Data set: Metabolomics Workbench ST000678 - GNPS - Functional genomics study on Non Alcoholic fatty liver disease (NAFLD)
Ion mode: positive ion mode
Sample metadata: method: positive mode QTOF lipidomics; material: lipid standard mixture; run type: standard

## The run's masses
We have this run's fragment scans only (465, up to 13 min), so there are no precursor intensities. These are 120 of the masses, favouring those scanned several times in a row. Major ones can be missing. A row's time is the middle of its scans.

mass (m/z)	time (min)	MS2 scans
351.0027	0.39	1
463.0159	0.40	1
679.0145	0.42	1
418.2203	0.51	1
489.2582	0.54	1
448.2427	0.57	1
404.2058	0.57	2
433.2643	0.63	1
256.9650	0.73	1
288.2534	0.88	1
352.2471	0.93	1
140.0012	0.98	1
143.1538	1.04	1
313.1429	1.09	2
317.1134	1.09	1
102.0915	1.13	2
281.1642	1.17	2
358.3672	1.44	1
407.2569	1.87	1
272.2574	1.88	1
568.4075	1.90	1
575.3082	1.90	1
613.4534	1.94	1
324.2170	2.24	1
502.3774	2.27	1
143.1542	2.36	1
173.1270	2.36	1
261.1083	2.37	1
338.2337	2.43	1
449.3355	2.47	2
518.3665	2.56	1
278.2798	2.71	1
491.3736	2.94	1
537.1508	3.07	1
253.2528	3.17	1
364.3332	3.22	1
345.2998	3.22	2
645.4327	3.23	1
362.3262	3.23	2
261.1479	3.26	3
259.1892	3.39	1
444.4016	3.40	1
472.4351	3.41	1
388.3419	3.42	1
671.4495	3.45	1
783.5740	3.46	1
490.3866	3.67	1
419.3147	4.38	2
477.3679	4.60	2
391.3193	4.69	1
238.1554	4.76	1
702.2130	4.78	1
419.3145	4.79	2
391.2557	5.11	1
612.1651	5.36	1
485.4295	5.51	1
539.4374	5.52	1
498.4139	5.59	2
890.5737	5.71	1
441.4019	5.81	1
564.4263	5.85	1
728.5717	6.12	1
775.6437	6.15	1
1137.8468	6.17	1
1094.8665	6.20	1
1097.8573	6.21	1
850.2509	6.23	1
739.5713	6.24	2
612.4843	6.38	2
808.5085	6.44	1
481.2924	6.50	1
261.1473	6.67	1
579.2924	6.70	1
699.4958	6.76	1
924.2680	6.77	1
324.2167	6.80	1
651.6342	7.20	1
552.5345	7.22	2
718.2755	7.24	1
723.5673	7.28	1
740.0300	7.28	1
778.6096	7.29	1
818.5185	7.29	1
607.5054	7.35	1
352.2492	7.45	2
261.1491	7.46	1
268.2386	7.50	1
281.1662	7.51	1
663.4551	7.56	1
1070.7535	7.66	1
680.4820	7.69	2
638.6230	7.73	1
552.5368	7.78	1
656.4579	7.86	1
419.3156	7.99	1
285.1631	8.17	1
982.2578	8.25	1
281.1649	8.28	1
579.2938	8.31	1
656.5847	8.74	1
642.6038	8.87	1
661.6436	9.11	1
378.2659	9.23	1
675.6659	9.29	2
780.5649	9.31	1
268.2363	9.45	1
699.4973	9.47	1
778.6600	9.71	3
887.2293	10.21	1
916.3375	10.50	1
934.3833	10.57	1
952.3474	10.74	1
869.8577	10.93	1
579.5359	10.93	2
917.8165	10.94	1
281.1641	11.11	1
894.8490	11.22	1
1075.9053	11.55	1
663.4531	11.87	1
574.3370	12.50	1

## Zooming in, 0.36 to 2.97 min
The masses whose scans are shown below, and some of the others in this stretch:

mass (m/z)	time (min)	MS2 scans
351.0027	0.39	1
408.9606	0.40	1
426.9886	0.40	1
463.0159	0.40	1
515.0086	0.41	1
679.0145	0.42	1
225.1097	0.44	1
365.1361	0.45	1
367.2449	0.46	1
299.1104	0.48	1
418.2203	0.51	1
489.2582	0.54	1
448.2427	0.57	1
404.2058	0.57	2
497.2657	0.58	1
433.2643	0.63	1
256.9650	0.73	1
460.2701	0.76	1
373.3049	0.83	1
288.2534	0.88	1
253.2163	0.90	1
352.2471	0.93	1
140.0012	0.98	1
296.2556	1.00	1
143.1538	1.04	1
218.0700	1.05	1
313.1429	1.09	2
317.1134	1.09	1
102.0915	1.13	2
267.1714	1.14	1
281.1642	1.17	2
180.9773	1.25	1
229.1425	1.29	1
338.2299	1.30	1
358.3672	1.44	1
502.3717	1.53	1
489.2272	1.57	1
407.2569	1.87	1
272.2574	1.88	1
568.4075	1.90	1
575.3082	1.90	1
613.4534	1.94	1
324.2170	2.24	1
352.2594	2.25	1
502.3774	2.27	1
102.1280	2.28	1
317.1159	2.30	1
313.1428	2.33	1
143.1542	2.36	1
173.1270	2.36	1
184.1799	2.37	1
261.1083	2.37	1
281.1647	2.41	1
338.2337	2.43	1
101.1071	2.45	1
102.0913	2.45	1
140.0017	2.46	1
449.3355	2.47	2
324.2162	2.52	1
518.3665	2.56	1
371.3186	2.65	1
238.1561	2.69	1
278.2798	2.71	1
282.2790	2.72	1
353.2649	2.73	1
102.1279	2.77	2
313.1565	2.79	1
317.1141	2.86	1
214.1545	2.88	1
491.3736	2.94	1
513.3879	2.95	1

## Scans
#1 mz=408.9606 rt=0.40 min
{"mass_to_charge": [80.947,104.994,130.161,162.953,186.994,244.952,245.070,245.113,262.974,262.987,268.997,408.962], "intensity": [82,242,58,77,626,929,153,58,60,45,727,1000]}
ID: Likely salt cluster ion: C8H12O8ClNa6+.

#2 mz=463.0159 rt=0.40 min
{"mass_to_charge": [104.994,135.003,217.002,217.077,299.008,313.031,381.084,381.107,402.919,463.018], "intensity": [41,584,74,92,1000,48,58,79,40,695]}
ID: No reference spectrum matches. Candidate ion formulas, none certain: C11H17N2O14P2+ 0.11.

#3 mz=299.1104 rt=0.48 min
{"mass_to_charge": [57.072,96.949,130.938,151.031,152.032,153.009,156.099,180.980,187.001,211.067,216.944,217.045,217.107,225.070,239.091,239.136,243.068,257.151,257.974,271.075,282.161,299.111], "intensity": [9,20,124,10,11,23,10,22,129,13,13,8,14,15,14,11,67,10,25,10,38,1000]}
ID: The ion is C12H20NaO7+. This ion alone may not settle the call.

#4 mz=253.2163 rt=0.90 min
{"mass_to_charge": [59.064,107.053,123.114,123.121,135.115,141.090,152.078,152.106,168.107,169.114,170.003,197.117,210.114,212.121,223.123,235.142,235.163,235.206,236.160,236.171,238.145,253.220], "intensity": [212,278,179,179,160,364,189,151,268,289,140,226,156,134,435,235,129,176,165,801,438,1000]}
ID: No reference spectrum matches. Formula: undetermined. Neutral losses: H2O to 235.206.

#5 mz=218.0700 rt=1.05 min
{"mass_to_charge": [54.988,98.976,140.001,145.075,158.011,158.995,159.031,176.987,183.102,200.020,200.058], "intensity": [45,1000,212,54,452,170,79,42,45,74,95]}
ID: Likely calcium adduct ion: CaC7H16NO4+.

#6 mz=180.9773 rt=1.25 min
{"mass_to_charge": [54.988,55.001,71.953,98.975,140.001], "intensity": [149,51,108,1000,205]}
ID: Likely inorganic or metal-containing ion.

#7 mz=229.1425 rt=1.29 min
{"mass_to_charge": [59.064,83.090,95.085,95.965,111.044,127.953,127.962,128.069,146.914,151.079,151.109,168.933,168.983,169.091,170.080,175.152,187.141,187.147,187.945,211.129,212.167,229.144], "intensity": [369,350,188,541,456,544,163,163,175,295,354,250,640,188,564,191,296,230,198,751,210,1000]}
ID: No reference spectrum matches. Formula: undetermined. Fragments with one fitting formula: 95.085 C7H11+.

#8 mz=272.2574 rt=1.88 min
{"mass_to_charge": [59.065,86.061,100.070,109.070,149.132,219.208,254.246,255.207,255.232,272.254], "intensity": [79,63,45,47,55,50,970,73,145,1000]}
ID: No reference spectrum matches. Candidate ion formulas, none certain: C16H34NO2+ 0.94. The first would be C16H33NO2 as [M+H]+. Under C16H34NO2+: fragments: 255.232 C16H31O2+, 254.246 C16H32NO+, 149.132 C11H17+, 86.061 C4H8NO+. Neutral losses: H2O to 254.246.

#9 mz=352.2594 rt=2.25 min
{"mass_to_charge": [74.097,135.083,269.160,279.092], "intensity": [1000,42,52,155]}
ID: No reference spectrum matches. Candidate ion formulas, none certain: C19H34N3O3+ 0.13. Fragments with one fitting formula: 74.097 C4H12N+.

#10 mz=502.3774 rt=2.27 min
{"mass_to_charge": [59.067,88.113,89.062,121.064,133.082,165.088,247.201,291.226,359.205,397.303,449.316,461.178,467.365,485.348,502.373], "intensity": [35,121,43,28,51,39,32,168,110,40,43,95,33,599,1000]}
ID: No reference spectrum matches. Formula: undetermined. Neutral losses: NH3 to 485.348. Fragments with one fitting formula: 88.113 C5H14N+.

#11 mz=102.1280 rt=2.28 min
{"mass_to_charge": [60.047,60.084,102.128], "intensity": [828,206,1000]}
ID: Ion formula probably C6H16N+.

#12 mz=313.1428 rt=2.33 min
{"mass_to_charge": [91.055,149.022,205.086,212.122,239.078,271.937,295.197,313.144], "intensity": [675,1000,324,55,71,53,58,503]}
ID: [M+H]+ of C19H20O4; probably Benzyl butyl phthalate, CCCCOC(=O)c1ccccc1C(=O)OCc1ccccc1 or a near isomer.
Fragment ions:
- 91.055 C7H7+
- 149.022 C8H5O3+ loss of C11H16O
- 205.086 C12H13O3+ loss of C7H8O
- 313.144 C19H21O4+ precursor
Chance of each structure for C19H20O4 [M+H]+:
- Benzyl butyl phthalate, CCCCOC(=O)c1ccccc1C(=O)OCc1ccccc1: 0.44
- not listed: 0.56

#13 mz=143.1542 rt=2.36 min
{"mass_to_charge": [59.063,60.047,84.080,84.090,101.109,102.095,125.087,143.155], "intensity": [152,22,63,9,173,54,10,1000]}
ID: Ion formula probably C8H19N2+. This ion alone may not settle the call.

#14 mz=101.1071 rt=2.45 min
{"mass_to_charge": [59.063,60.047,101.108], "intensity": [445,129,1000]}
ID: The ion is C5H13N2+.

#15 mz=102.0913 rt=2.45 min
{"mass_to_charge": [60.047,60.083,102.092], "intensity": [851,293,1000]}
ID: Ion formula probably C5H12NO+.

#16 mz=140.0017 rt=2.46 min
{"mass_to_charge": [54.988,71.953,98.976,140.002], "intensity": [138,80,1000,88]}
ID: Likely inorganic or metal-containing ion.

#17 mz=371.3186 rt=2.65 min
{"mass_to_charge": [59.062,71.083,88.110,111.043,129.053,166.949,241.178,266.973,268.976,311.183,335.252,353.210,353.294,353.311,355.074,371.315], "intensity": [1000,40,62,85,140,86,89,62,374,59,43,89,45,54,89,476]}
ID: Ion formula probably C22H43O4+. This scan alone may not settle the call.

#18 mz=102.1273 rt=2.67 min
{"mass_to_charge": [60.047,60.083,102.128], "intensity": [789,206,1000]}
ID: Ion formula probably C6H16N+.

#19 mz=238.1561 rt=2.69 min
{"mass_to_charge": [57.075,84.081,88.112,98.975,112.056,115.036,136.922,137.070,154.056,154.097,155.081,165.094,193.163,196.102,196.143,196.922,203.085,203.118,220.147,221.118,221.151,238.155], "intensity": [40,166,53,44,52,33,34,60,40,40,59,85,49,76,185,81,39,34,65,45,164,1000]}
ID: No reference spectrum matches. Candidate ion formulas, none certain: C12H20N3O2+ 0.38. Neutral losses: H2O to 220.147, H2O + NH3 to 203.118. Fragments with one fitting formula: 88.112 C5H14N+, 84.081 C5H10N+. Possible markers: 84.081 (lysine or pipecolate immonium).

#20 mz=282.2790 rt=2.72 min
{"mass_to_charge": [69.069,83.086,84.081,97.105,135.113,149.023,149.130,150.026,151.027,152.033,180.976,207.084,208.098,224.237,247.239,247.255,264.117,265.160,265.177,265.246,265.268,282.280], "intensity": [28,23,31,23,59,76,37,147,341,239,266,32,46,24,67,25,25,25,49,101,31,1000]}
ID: Ion formula probably C18H36NO+.

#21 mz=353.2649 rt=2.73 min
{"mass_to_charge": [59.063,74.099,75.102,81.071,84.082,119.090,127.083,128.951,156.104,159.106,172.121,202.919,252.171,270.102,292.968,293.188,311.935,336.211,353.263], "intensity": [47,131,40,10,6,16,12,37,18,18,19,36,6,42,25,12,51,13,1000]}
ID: The ion is C19H38NaO4+. This ion alone may not settle the call.

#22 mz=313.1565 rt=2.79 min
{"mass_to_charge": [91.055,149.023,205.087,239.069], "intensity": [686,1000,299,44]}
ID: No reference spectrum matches. Candidate ion formulas, none certain: C16H26O4P+ 0.54; C18H21N2O3+ 0.28. The first would be C16H25O4P as [M+H]+. Fragments with one fitting formula: 91.055 C7H7+. Possible markers: 91.055 (benzyl or tropylium).

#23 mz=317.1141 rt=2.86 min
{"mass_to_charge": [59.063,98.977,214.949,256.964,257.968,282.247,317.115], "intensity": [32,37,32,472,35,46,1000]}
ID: Ion formula probably C16H22KO4+. This ion alone may not settle the call.

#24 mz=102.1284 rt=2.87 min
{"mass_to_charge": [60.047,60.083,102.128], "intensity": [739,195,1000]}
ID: Ion formula probably C6H16N+.

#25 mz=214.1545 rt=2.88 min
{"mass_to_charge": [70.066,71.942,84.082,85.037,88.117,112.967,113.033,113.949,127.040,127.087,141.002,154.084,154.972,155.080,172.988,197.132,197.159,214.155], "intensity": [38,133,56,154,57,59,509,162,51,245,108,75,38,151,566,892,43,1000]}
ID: Ion formula probably C10H20N3O2+. This scan alone may not settle the call.

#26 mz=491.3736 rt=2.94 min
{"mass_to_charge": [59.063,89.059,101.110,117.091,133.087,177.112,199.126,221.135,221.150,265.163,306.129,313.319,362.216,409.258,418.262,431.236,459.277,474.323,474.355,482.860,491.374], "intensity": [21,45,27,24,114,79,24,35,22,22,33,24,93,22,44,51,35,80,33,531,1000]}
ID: Ion formula probably C28H52NaO5+. The call may need more than this one scan.

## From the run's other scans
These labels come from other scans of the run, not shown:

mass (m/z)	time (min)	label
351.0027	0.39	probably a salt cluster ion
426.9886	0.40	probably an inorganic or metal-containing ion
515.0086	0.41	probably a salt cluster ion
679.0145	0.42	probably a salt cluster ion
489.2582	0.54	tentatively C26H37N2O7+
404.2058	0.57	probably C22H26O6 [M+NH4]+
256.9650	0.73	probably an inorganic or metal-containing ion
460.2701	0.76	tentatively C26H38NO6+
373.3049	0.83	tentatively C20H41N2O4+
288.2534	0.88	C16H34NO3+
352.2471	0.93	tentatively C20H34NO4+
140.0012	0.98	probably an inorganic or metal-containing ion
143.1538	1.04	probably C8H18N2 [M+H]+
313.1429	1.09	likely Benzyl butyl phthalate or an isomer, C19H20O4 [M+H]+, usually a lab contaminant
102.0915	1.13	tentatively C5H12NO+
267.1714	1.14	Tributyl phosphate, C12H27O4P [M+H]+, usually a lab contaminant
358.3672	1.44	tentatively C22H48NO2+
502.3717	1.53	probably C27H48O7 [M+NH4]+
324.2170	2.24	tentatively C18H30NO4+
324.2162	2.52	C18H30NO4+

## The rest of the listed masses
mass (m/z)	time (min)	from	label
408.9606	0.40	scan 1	probably a salt cluster ion
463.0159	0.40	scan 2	not assigned
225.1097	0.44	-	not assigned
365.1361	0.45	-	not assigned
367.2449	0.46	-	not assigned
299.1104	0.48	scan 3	probably C12H20NaO7+
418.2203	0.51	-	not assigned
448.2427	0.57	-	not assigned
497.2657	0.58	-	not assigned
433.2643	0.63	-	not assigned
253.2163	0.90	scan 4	not assigned
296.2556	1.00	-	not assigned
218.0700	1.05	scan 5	probably a calcium adduct ion
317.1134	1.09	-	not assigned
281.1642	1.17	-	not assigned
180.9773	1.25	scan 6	probably an inorganic or metal-containing ion
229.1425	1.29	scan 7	not assigned
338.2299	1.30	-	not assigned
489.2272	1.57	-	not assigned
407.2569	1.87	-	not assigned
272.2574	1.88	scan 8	not assigned
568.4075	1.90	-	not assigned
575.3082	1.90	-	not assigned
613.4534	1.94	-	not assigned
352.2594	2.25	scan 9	not assigned
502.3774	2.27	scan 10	not assigned
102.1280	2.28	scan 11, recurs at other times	tentatively C6H16N+ (perhaps background, or a peak's tail)
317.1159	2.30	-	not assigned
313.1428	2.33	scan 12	likely Benzyl butyl phthalate or an isomer, C19H20O4 [M+H]+, usually a lab contaminant
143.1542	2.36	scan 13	tentatively C8H19N2+
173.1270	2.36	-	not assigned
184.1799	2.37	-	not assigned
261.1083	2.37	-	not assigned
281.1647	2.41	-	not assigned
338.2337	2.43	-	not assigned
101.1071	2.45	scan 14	probably C5H13N2+
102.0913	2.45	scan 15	tentatively C5H12NO+
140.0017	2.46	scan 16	probably an inorganic or metal-containing ion
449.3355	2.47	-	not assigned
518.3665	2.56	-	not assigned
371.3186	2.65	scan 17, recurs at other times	tentatively C22H43O4+ (perhaps background, or a peak's tail)
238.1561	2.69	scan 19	not assigned
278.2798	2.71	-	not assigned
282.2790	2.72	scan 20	tentatively C18H36NO+
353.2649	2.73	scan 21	probably C19H38NaO4+
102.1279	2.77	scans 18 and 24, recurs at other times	tentatively C6H16N+ (perhaps background, or a peak's tail)
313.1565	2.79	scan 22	not assigned
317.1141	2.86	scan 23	tentatively C16H22KO4+
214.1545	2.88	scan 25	tentatively C10H20N3O2+
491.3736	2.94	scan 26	tentatively C28H52NaO5+
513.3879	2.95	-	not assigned